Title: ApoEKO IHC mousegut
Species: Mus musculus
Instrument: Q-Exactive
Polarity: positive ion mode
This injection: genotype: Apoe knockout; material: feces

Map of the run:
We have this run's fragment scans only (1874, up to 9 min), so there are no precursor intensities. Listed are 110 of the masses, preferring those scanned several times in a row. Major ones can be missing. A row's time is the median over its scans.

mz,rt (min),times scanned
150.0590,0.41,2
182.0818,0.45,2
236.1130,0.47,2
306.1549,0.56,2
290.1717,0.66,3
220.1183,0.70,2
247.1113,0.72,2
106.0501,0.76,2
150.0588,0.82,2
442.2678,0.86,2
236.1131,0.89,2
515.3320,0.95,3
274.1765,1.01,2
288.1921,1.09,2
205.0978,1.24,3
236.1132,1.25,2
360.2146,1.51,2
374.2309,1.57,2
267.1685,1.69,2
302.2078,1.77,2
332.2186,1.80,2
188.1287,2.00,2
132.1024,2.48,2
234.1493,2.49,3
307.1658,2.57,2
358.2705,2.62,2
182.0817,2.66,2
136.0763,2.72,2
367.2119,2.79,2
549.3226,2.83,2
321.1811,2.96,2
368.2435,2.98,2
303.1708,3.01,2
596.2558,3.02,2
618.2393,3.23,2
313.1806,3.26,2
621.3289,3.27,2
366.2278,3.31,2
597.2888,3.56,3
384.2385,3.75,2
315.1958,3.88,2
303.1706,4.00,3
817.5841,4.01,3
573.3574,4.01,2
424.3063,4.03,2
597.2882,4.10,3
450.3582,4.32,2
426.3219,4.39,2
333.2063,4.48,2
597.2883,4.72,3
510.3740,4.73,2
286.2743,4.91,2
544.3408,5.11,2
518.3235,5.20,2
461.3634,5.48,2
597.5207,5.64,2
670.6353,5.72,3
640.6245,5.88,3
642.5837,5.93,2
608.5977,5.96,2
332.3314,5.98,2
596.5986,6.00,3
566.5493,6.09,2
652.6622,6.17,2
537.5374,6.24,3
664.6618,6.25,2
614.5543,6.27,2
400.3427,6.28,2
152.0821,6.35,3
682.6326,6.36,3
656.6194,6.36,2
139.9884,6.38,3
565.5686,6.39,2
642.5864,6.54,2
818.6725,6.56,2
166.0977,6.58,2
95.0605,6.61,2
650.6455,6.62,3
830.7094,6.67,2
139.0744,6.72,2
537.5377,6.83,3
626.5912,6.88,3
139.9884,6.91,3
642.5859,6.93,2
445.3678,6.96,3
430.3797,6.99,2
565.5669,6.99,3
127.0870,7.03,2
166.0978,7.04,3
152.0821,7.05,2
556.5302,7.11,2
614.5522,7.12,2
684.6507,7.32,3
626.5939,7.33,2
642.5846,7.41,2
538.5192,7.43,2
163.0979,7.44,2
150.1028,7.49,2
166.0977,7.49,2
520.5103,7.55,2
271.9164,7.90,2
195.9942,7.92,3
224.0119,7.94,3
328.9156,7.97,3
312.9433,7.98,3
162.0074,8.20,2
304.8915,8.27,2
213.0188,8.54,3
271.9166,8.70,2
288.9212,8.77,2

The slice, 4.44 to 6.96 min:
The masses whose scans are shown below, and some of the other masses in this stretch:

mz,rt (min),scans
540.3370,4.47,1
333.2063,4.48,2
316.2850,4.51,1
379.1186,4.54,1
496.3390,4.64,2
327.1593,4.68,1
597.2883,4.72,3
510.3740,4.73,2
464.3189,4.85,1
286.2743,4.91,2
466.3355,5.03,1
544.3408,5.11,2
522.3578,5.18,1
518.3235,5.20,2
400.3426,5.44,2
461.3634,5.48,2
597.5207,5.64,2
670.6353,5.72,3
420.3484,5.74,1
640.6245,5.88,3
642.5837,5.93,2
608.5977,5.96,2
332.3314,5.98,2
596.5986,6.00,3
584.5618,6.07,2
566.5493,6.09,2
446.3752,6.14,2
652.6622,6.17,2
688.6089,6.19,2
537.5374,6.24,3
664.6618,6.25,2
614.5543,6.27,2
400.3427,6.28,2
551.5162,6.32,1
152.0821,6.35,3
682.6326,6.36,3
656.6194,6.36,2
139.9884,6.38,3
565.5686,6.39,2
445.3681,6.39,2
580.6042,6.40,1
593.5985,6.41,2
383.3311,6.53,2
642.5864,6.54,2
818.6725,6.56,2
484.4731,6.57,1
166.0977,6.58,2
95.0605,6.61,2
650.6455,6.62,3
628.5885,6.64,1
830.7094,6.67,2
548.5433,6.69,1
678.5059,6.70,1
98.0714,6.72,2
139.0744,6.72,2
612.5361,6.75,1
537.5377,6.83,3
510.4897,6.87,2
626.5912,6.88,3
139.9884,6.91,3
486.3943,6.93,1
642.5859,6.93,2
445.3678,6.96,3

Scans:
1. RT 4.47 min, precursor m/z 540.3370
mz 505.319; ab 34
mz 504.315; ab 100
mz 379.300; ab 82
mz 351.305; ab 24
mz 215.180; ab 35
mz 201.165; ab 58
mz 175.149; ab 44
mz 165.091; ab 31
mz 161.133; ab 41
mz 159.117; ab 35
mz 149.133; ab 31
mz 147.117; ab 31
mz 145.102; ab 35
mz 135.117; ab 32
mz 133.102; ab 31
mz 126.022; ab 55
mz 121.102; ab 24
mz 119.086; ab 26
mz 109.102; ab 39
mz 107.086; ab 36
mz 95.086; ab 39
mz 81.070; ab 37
Composition C29H50NO6S+; not identified further. This ion alone may not settle the call. Confidence 0.95.
Peak formulas, by exact mass: m/z 81.070 C6H9+ | m/z 95.086 C7H11+ | m/z 107.086 C8H11+ | m/z 109.102 C8H13+ | m/z 119.086 C9H11+ | m/z 121.102 C9H13+ | m/z 126.022 C2H8NO3S+ | m/z 133.102 C10H13+ | m/z 135.117 C10H15+ | m/z 145.102 C11H13+ | m/z 147.117 C11H15+ | m/z 149.133 C11H17+ | m/z 159.117 C12H15+ | m/z 161.133 C12H17+ | m/z 165.091 C10H13O2+ | m/z 175.149 C13H19+ | m/z 201.165 C15H21+ | m/z 215.180 C16H23+ | m/z 351.305 C26H39+ | m/z 379.300 C27H39O+ | m/z 504.315 C29H46NO4S+ (loss of 2 H2O)

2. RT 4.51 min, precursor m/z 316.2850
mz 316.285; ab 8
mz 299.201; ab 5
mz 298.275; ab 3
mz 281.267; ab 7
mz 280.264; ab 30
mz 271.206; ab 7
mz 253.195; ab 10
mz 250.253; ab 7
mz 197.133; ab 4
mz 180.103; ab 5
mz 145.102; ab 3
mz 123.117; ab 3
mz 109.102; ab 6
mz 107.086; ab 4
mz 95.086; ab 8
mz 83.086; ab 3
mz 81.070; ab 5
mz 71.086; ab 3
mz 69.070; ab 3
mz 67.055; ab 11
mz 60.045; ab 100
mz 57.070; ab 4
C18H38NO3+; most likely C18H37NO3 as [M+H]+. No structure assigned. Confidence 0.98.
Peak formulas, by exact mass: m/z 60.045 C2H6NO+ | m/z 67.055 C5H7+ | m/z 81.070 C6H9+ | m/z 95.086 C7H11+ | m/z 109.102 C8H13+ | m/z 250.253 C17H32N+ | m/z 280.264 C18H34NO+ (loss of 2 H2O) | m/z 316.285 precursor

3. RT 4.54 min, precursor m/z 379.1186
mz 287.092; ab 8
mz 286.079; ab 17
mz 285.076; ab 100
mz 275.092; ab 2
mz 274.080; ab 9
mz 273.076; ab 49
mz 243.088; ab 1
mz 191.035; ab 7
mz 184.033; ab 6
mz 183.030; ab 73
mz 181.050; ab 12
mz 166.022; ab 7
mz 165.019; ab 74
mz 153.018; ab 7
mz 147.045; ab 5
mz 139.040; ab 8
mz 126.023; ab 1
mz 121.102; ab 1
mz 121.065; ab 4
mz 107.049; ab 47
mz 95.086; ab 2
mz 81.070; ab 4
C22H19O6+; most likely C22H18O6 as [M+H]+. No structure assigned. Confidence 0.99. Likely class: Diarylheptanoids.
Peak formulas, by exact mass: m/z 107.049 C7H7O+ | m/z 139.040 C7H7O3+ | m/z 147.045 C9H7O2+ | m/z 153.018 C7H5O4+ | m/z 165.019 C8H5O4+ | m/z 181.050 C9H9O4+ | m/z 183.030 C8H7O5+ | m/z 191.035 C10H7O4+ | m/z 273.076 C15H13O5+ | m/z 285.076 C16H13O5+ (loss of C6H6O) | m/z 287.092 C16H15O5+ (loss of C6H4O)
Structure candidates for C22H18O6 [M+H]+, most likely first: Phelligrin A, O=C1CC(c2ccc(O)cc2)Oc2cc(O)c(Cc3ccccc3O)c(O)c21: 0.13 | O=C1CC(c2ccc(O)cc2)Oc2c(Cc3ccccc3O)c(O)cc(O)c21 (in silico): 0.04 | none of these: 0.83

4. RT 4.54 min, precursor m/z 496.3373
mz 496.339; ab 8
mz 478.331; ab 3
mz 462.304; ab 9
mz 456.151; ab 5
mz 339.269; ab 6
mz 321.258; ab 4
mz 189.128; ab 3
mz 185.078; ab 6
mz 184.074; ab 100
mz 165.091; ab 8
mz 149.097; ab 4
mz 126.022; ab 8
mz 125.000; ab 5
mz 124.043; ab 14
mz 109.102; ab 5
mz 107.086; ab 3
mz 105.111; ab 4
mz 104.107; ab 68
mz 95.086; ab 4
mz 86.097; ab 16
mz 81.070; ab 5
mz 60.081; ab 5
Small ions: 104.107 C5H14NO+, 86.097 C5H12N+, 81.070 C6H9+. Commonly read as 104.107 (choline), though other structures fit. No formula scored well. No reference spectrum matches.

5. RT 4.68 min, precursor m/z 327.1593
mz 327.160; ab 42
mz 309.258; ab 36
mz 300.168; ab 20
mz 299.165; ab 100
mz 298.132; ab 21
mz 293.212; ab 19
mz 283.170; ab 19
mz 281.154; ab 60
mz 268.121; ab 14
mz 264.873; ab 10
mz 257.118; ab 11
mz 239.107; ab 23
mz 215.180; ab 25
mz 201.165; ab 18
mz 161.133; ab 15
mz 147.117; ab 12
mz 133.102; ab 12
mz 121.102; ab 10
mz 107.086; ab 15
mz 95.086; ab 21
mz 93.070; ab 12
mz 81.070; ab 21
Composition C20H23O4+; not identified further. Confidence 1.00.
Peak formulas, by exact mass: m/z 81.070 C6H9+ | m/z 93.070 C7H9+ | m/z 95.086 C7H11+ | m/z 107.086 C8H11+ | m/z 121.102 C9H13+ | m/z 133.102 C10H13+ | m/z 147.117 C11H15+ | m/z 161.133 C12H17+ | m/z 239.107 C16H15O2+ (loss of C4H8O2) | m/z 257.118 C16H17O3+ (loss of C4H6O) | m/z 281.154 C19H21O2+ (loss of CH2O2) | m/z 283.170 C19H23O2+ (loss of CO2) | m/z 299.165 C19H23O3+ (loss of CO) | m/z 327.160 precursor
Structure candidates for C20H22O4 [M+H]+, most likely first: triptonolide, CC(C)c1ccc2c(c1O)C(=O)CC1C3=C(CCC21C)C(=O)OC3: 0.28 | CC(C)c1cc2c(cc1O)C1(C)CCCC3(C)C(=O)OC(=C31)C2=O: 0.11 | CC(C)c1ccc2c(c1O)C(=O)CC1C3=C(CCC21C)COC3=O: 0.07 | Triptoquinonide, CC(C)C1=CC(=O)C2=C(CCC3C4=C(CCC23C)C(=O)OC4)C1=O: 0.04 | none of these: 0.50

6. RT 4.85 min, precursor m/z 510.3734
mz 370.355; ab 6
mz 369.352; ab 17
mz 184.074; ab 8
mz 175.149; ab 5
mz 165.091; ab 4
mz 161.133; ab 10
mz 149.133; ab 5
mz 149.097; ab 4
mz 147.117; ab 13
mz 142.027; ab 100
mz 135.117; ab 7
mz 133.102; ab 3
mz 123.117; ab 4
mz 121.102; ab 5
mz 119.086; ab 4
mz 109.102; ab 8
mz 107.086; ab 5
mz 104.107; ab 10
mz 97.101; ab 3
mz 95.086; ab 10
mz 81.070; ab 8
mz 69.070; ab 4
Composition C29H53NO4P+; not identified further. Confidence 1.00. Likely class: Steroids and steroid derivatives.
Peak formulas, by exact mass: m/z 81.070 C6H9+ | m/z 95.086 C7H11+ | m/z 104.107 C5H14NO+ | m/z 107.086 C8H11+ | m/z 109.102 C8H13+ | m/z 121.102 C9H13+ | m/z 135.117 C10H15+ | m/z 142.027 C2H9NO4P+ | m/z 147.117 C11H15+ | m/z 149.133 C11H17+ | m/z 161.133 C12H17+ | m/z 175.149 C13H19+ | m/z 184.074 C5H15NO4P+ | m/z 369.352 C27H45+

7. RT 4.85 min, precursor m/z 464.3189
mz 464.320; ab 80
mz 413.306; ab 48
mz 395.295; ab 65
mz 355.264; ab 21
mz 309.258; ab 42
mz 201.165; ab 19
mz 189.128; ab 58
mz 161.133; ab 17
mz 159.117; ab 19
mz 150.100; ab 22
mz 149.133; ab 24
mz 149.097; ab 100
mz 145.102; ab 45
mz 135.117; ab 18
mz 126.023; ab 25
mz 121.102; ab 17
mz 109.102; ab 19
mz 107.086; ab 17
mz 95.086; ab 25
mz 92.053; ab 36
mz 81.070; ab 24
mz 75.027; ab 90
C27H46NO3S+; most likely C27H45NO3S as [M+H]+. No structure assigned. This scan alone may not settle the call. Confidence 0.70.
Peak formulas, by exact mass: m/z 75.027 C3H7S+ | m/z 81.070 C6H9+ | m/z 92.053 C3H10NS+ | m/z 95.086 C7H11+ | m/z 107.086 C8H11+ | m/z 109.102 C8H13+ | m/z 121.102 C9H13+ | m/z 126.023 C2H8NO3S+ | m/z 135.117 C10H15+ | m/z 145.102 C11H13+ | m/z 149.097 C10H13O+ | m/z 149.133 C11H17+ | m/z 159.117 C12H15+ | m/z 161.133 C12H17+ | m/z 189.128 C13H17O+ | m/z 201.165 C15H21+ | m/z 309.258 C23H33+ | m/z 355.264 C24H35O2+ | m/z 395.295 C27H39O2+ | m/z 413.306 C27H41O3+ | m/z 464.320 precursor
Structure candidates for C27H45NO3S [M+H]+, most likely first: CSCCNC(=O)CCC(C)C1CCC2C3CCC4CC(O)CCC4(C)C3CC(=O)C12C (in silico): 0.14 | none of these: 0.86

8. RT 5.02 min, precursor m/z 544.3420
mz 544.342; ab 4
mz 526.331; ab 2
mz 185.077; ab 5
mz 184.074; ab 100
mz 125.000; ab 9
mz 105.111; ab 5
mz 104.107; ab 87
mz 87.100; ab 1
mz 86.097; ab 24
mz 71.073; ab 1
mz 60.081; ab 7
Fragments are those of a lysophosphatidylcholine. Mass fits LPC 20:4, C28H50NO7P, as [M+H]+.
Peak formulas, by exact mass: m/z 60.081 C3H10N+ | m/z 86.097 C5H12N+ | m/z 104.107 C5H14NO+ | m/z 125.000 C2H6O4P+ | m/z 184.074 C5H15NO4P+ | m/z 544.342 precursor

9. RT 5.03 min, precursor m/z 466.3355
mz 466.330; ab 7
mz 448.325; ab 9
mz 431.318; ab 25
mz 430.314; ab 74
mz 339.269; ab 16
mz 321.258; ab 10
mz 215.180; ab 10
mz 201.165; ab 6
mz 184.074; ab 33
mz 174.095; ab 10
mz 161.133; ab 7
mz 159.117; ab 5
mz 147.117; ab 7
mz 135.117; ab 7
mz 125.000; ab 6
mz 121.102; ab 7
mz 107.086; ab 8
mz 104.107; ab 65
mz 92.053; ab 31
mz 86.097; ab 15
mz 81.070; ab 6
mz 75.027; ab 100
C27H48NO3S+ fits the precursor's mass; [M+H]+ of C27H47NO3S. Structure not assigned.
Peak formulas, by exact mass: m/z 75.027 C3H7S+ | m/z 81.070 C6H9+ | m/z 86.097 C5H12N+ | m/z 92.053 C3H10NS+ | m/z 104.107 C5H14NO+ | m/z 107.086 C8H11+ | m/z 121.102 C9H13+ | m/z 135.117 C10H15+ | m/z 147.117 C11H15+ | m/z 159.117 C12H15+ | m/z 161.133 C12H17+ | m/z 174.095 C8H16NOS+ | m/z 201.165 C15H21+ | m/z 215.180 C16H23+ | m/z 321.258 C24H33+ | m/z 339.269 C24H35O+ | m/z 430.314 C27H44NOS+ (loss of 2 H2O) | m/z 448.325 C27H46NO2S+ (loss of H2O)

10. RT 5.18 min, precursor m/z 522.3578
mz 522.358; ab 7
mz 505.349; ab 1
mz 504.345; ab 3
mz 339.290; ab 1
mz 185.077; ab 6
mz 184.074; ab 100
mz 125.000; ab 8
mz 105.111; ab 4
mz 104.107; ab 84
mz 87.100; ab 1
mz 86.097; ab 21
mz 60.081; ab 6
lysophosphatidylcholine; LPC 18:1; C26H52NO7P; [M+H]+.
Peak formulas, by exact mass: m/z 60.081 C3H10N+ | m/z 86.097 C5H12N+ | m/z 104.107 C5H14NO+ | m/z 125.000 C2H6O4P+ | m/z 184.074 C5H15NO4P+ | m/z 522.358 precursor

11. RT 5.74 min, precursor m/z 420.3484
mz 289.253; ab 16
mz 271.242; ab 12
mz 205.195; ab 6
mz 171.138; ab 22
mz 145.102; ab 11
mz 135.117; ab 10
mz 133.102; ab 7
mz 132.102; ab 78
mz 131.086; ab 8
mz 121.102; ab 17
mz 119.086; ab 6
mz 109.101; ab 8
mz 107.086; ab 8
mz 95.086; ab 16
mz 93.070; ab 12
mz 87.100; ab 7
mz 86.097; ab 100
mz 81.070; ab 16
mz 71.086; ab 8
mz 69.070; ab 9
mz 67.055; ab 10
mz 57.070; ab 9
C26H46NO3+; most likely C26H45NO3 as [M+H]+. No structure assigned. Confidence 0.99. Likely class: Carboxylic acids and derivatives.
Peak formulas, by exact mass: m/z 57.070 C4H9+ | m/z 67.055 C5H7+ | m/z 69.070 C5H9+ | m/z 71.086 C5H11+ | m/z 81.070 C6H9+ | m/z 86.097 C5H12N+ | m/z 93.070 C7H9+ | m/z 95.086 C7H11+ | m/z 107.086 C8H11+ | m/z 109.101 C8H13+ | m/z 119.086 C9H11+ | m/z 121.102 C9H13+ | m/z 131.086 C10H11+ | m/z 132.102 C6H14NO2+ | m/z 133.102 C10H13+ | m/z 135.117 C10H15+ | m/z 145.102 C11H13+ | m/z 171.138 C10H19O2+ | m/z 205.195 C15H25+ | m/z 271.242 C20H31+ | m/z 289.253 C20H33O+

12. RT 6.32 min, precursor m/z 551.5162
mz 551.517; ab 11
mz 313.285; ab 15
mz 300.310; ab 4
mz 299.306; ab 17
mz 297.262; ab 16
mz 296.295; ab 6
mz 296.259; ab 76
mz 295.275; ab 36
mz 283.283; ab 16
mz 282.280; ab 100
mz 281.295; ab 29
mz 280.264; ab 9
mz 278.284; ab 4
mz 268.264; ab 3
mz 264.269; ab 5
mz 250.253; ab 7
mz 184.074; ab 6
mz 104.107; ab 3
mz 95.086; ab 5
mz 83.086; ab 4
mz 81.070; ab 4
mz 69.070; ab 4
Best ion formula, uncertain: C34H67N2O3+. Confidence 0.59.
Peak formulas, by exact mass: m/z 95.086 C7H11+ | m/z 250.253 C17H32N+ | m/z 264.269 C18H34N+ | m/z 278.284 C19H36N+ | m/z 280.264 C18H34NO+ | m/z 281.295 C18H37N2+ | m/z 282.280 C18H36NO+ | m/z 295.275 C18H35N2O+ | m/z 296.259 C18H34NO2+ | m/z 296.295 C19H38NO+ | m/z 299.306 C18H39N2O+ | m/z 313.285 C18H37N2O2+ | m/z 551.517 precursor

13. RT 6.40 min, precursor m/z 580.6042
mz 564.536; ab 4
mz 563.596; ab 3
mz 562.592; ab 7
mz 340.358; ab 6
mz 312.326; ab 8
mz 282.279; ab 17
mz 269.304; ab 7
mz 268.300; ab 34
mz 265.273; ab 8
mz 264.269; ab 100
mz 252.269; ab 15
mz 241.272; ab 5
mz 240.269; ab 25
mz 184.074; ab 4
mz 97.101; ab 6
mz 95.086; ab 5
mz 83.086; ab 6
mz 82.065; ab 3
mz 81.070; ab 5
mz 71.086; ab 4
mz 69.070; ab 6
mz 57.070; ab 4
C38H78NO2+; most likely C38H77NO2 as [M+H]+. No structure assigned. Confidence 0.77.
Peak formulas, by exact mass: m/z 57.070 C4H9+ | m/z 69.070 C5H9+ | m/z 81.070 C6H9+ | m/z 83.086 C6H11+ | m/z 95.086 C7H11+ | m/z 97.101 C7H13+ | m/z 240.269 C16H34N+ | m/z 252.269 C17H34N+ | m/z 264.269 C18H34N+ | m/z 268.300 C18H38N+ | m/z 282.279 C18H36NO+ | m/z 312.326 C20H42NO+ | m/z 340.358 C22H46NO+ | m/z 562.592 C38H76NO+ (loss of H2O)
Structure candidates for C38H77NO2 [M+H]+, most likely first: N-[(2S,3R)-3-hydroxyoctadecan-2-yl]icosanamide, CCCCCCCCCCCCCCCCCCCC(=O)NC(C)C(O)CCCCCCCCCCCCCCC: 0.07 | CCCCCCCCCCCCCCCCCCCCCC(=O)NC(C)C(O)CCCCCCCCCCCCC (in silico): 0.05 | CCCCCCCCCCCCCCCCCCCCCC(=O)NC(O)CCCCCCCCCCCCCCC (in silico): 0.04 | none of these: 0.84

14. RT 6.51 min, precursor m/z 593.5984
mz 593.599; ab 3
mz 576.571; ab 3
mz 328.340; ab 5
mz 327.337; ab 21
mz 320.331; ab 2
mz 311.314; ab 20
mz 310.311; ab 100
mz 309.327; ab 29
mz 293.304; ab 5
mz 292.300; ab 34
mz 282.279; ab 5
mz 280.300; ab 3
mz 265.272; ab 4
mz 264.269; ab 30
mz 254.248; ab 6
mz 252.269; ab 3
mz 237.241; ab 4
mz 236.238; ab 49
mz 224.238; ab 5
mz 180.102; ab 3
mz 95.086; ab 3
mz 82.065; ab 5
C38H77N2O2+; most likely C38H76N2O2 as [M+H]+. No structure assigned. Confidence 0.92.
Peak formulas, by exact mass: m/z 82.065 C5H8N+ | m/z 224.238 C15H30N+ | m/z 236.238 C16H30N+ | m/z 254.248 C16H32NO+ | m/z 264.269 C18H34N+ | m/z 282.279 C18H36NO+ | m/z 292.300 C20H38N+ | m/z 309.327 C20H41N2+ | m/z 310.311 C20H40NO+ | m/z 327.337 C20H43N2O+ | m/z 593.599 precursor
Structure candidates for C38H76N2O2 [M+H]+, most likely first: CCCCCCCCCCCCCCCCCC(=O)NCCNC(=O)CCCCCCCCCCCCCCCCC: 0.41 | N-(2-aminoethyl)-N-octadecanoyloctadecanamide, CCCCCCCCCCCCCCCCCC(=O)N(CCN)C(=O)CCCCCCCCCCCCCCCCC: 0.12 | none of these: 0.47

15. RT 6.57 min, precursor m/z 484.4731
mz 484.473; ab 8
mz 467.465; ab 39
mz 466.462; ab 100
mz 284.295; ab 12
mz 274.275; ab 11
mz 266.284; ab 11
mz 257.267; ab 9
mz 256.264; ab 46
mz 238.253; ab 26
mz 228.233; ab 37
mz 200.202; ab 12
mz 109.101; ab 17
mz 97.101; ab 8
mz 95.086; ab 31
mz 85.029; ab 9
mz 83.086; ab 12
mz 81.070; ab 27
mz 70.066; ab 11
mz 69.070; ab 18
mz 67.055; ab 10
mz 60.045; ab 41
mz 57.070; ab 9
C30H62NO3+; most likely C30H61NO3 as [M+H]+. No structure assigned. Confidence 0.95. Likely class: Sphingolipids.
Peak formulas, by exact mass: m/z 57.070 C4H9+ | m/z 60.045 C2H6NO+ | m/z 67.055 C5H7+ | m/z 69.070 C5H9+ | m/z 70.066 C4H8N+ | m/z 81.070 C6H9+ | m/z 83.086 C6H11+ | m/z 85.029 C4H5O2+ | m/z 95.086 C7H11+ | m/z 97.101 C7H13+ | m/z 109.101 C8H13+ | m/z 200.202 C12H26NO+ | m/z 228.233 C14H30NO+ | m/z 238.253 C16H32N+ | m/z 256.264 C16H34NO+ | m/z 266.284 C18H36N+ | m/z 274.275 C16H36NO2+ | m/z 284.295 C18H38NO+ | m/z 466.462 C30H60NO2+ (loss of H2O) | m/z 484.473 precursor

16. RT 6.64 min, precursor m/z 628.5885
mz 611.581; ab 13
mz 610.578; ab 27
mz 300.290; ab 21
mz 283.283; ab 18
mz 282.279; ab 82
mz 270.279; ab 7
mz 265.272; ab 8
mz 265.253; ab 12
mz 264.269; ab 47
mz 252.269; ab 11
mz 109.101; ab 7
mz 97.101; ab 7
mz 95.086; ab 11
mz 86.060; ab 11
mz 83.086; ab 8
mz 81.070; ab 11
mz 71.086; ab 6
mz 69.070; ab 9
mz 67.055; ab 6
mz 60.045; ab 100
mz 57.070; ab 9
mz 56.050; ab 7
Composition C38H78NO5+; not identified further. Confidence 1.00. Likely class: Sphingolipids.
Peak formulas, by exact mass: m/z 56.050 C3H6N+ | m/z 57.070 C4H9+ | m/z 60.045 C2H6NO+ | m/z 67.055 C5H7+ | m/z 69.070 C5H9+ | m/z 71.086 C5H11+ | m/z 81.070 C6H9+ | m/z 83.086 C6H11+ | m/z 86.060 C4H8NO+ | m/z 95.086 C7H11+ | m/z 97.101 C7H13+ | m/z 109.101 C8H13+ | m/z 252.269 C17H34N+ | m/z 264.269 C18H34N+ | m/z 265.253 C18H33O+ | m/z 270.279 C17H36NO+ | m/z 282.279 C18H36NO+ | m/z 300.290 C18H38NO2+ | m/z 610.578 C38H76NO4+ (loss of H2O)

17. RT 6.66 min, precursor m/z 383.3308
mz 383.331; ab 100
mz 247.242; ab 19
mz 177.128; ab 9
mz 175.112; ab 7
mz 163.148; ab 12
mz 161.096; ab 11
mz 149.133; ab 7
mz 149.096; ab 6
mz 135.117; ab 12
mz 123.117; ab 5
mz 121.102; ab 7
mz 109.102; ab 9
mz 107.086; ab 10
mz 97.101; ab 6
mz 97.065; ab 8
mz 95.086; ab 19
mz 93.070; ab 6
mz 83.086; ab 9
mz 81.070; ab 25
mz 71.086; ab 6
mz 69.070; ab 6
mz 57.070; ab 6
C27H42O, [M+H]+: Cholest-4,6-Dien-3-One or an isomer (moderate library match). CC(C)CCCC(C)C1CCC2C3C=CC4=CC(=O)CCC4(C)C3CCC12C Could also be CC(C)CCCC(C)C1CCC2C3=CC=C4CC(=O)CCC4(C)C3CCC21C. (Lipids and lipid-like molecules > Steroids and steroid derivatives).
Peak formulas, by exact mass: m/z 81.070 C6H9+ | m/z 83.086 C6H11+ | m/z 93.070 C7H9+ | m/z 95.086 C7H11+ | m/z 97.065 C6H9O+ | m/z 97.101 C7H13+ | m/z 107.086 C8H11+ | m/z 109.102 C8H13+ | m/z 121.102 C9H13+ | m/z 123.117 C9H15+ | m/z 135.117 C10H15+ | m/z 149.096 C10H13O+ | m/z 149.133 C11H17+ | m/z 161.096 C11H13O+ | m/z 163.148 C12H19+ | m/z 175.112 C12H15O+ | m/z 247.242 C18H31+ | m/z 383.331 precursor

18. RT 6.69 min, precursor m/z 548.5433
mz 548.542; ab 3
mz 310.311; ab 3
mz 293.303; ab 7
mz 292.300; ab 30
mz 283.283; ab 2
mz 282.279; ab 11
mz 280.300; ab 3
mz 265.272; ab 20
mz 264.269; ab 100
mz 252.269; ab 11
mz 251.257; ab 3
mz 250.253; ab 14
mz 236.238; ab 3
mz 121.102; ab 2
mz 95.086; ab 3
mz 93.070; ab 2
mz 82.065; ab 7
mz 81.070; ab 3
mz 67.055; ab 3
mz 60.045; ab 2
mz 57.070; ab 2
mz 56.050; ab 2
Cer 36:1;O2, C36H71NO3, [M+H-H2O]+; ceramide by its class-specific fragments.
Peak formulas, by exact mass: m/z 82.065 C5H8N+ | m/z 250.253 C17H32N+ | m/z 252.269 C17H34N+ | m/z 264.269 C18H34N+ | m/z 282.279 C18H36NO+ | m/z 292.300 C20H38N+ | m/z 548.542 precursor

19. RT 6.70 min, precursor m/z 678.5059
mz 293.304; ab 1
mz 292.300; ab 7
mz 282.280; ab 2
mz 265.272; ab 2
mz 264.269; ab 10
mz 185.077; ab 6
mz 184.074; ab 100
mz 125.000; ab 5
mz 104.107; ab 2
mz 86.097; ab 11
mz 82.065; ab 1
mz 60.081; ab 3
phosphatidylcholine; PC 28:0; C36H72NO8P; [M+H]+.
Peak formulas, by exact mass: m/z 86.097 C5H12N+ | m/z 125.000 C2H6O4P+ | m/z 184.074 C5H15NO4P+ | m/z 264.269 C18H34N+ | m/z 292.300 C20H38N+

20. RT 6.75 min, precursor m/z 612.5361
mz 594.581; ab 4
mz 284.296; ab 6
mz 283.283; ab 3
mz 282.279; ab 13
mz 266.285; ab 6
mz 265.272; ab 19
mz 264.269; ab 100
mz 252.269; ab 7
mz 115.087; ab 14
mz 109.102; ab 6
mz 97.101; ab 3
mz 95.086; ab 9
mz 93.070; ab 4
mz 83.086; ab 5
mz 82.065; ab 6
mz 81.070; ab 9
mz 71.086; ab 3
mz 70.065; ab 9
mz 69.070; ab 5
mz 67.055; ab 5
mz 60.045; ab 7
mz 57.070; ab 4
Level 4: C40H69NO3 | [M+H]+.
Peak formulas, by exact mass: m/z 60.045 C2H6NO+ | m/z 67.055 C5H7+ | m/z 69.070 C5H9+ | m/z 70.065 C4H8N+ | m/z 81.070 C6H9+ | m/z 82.065 C5H8N+ | m/z 83.086 C6H11+ | m/z 95.086 C7H11+ | m/z 109.102 C8H13+ | m/z 252.269 C17H34N+ | m/z 264.269 C18H34N+ | m/z 266.285 C18H36N+ | m/z 282.279 C18H36NO+ | m/z 284.296 C18H38NO+

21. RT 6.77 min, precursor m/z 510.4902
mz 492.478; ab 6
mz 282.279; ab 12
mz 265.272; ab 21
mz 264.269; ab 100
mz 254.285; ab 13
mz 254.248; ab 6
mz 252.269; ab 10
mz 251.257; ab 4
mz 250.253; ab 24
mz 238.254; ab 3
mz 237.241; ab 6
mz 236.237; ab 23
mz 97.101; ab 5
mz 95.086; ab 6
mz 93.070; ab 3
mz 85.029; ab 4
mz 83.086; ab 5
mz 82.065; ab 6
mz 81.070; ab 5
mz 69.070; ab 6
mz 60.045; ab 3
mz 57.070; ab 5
Lipid: Cer 18:1;O2/14:0 (C32H63NO3, [M+H]+).
Peak formulas, by exact mass: m/z 57.070 C4H9+ | m/z 69.070 C5H9+ | m/z 81.070 C6H9+ | m/z 82.065 C5H8N+ | m/z 83.086 C6H11+ | m/z 85.029 C4H5O2+ | m/z 95.086 C7H11+ | m/z 97.101 C7H13+ | m/z 236.237 C16H30N+ | m/z 250.253 C17H32N+ | m/z 252.269 C17H34N+ | m/z 254.248 C16H32NO+ | m/z 254.285 C17H36N+ | m/z 264.269 C18H34N+ | m/z 282.279 C18H36NO+ | m/z 492.478 C32H62NO2+ (loss of H2O)

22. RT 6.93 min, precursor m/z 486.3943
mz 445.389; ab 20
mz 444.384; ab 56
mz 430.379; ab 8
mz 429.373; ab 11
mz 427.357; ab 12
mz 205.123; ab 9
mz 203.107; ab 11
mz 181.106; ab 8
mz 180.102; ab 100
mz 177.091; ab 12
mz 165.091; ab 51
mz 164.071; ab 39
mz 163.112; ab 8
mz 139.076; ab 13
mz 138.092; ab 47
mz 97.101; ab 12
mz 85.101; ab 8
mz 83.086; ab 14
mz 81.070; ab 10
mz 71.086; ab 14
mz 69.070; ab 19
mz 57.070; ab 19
Composition C31H52NO3+; not identified further. Confidence 0.91.
Peak formulas, by exact mass: m/z 57.070 C4H9+ | m/z 69.070 C5H9+ | m/z 71.086 C5H11+ | m/z 81.070 C6H9+ | m/z 83.086 C6H11+ | m/z 85.101 C6H13+ | m/z 97.101 C7H13+ | m/z 138.092 C8H12NO+ | m/z 139.076 C8H11O2+ | m/z 163.112 C11H15O+ | m/z 164.071 C9H10NO2+ | m/z 165.091 C10H13O2+ | m/z 177.091 C11H13O2+ | m/z 180.102 C10H14NO2+ | m/z 203.107 C13H15O2+ | m/z 205.123 C13H17O2+ | m/z 427.357 C29H47O2+ (loss of C2H5NO) | m/z 429.373 C29H49O2+ (loss of C2H3NO) | m/z 444.384 C29H50NO2+ (loss of C2H2O)

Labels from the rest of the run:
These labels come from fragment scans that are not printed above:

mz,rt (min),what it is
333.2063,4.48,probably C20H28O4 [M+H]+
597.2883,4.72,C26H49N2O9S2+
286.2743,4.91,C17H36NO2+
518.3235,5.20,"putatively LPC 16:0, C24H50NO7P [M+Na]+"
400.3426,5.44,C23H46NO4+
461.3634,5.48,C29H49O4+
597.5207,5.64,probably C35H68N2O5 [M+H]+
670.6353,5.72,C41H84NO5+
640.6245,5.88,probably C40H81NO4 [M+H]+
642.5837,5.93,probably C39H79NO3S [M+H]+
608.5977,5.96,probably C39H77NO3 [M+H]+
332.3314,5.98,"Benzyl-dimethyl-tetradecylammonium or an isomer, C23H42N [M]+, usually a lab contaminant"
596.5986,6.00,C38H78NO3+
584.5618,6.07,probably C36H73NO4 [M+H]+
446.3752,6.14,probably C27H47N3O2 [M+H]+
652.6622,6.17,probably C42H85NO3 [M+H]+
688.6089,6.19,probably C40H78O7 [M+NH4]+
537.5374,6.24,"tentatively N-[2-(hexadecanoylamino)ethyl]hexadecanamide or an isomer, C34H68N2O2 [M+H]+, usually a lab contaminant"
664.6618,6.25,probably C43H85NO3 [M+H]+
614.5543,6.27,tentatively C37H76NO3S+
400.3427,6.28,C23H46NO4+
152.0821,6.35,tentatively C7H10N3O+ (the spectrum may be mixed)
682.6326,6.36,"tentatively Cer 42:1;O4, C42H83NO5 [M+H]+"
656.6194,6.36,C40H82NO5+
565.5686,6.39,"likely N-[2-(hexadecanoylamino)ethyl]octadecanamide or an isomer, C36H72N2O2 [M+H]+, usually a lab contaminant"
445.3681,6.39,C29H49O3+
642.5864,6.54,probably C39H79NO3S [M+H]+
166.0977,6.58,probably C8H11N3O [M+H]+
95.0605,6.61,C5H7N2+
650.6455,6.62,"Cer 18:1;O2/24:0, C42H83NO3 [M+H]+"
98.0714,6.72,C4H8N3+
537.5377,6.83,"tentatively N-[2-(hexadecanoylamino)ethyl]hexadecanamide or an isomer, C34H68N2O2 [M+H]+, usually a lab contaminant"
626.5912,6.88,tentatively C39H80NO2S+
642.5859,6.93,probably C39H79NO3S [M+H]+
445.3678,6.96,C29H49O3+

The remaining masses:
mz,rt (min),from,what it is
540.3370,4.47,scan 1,probably C29H50NO6S+
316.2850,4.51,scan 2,probably C18H37NO3 [M+H]+
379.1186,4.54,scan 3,probably C22H18O6 [M+H]+
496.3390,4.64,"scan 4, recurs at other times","unknown (perhaps background, or a peak's tail)"
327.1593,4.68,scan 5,C20H23O4+
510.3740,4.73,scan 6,C29H53NO4P+
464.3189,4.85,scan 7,probably C27H45NO3S [M+H]+
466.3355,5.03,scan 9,probably C27H47NO3S [M+H]+
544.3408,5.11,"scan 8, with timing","LPC 20:4, C28H50NO7P [M+H]+, though it may just be [M+Na]+ of the molecule that gives 522.3578 (LPC 18:1)"
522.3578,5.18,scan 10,"LPC 18:1, C26H52NO7P [M+H]+"
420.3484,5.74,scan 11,probably C26H45NO3 [M+H]+
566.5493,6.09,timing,probably [M+H-H2O]+ of the molecule that gives 584.5618 (C36H73NO4)
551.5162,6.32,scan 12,tentatively C34H67N2O3+
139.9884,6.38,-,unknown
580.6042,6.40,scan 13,probably C38H77NO2 [M+H]+
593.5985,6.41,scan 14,probably C38H76N2O2 [M+H]+
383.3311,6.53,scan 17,"tentatively Cholest-4,6-Dien-3-One or an isomer, C27H42O [M+H]+"
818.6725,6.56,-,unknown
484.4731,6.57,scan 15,probably C30H61NO3 [M+H]+
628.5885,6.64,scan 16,C38H78NO5+
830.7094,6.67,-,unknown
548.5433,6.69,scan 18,"Cer 36:1;O2, C36H71NO3 [M+H-H2O]+"
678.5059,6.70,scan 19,"PC 28:0, C36H72NO8P [M+H]+"
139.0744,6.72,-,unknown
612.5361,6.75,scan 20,probably C40H69NO3 [M+H]+
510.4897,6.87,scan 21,"Cer 18:1;O2/14:0, C32H63NO3 [M+H]+"
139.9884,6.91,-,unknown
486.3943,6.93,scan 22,C31H52NO3+

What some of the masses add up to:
- At 6.07 min, 2 masses probably come from one molecule, C36H73NO4: 584.5618 [M+H]+ and 566.5493 [M+H-H2O]+.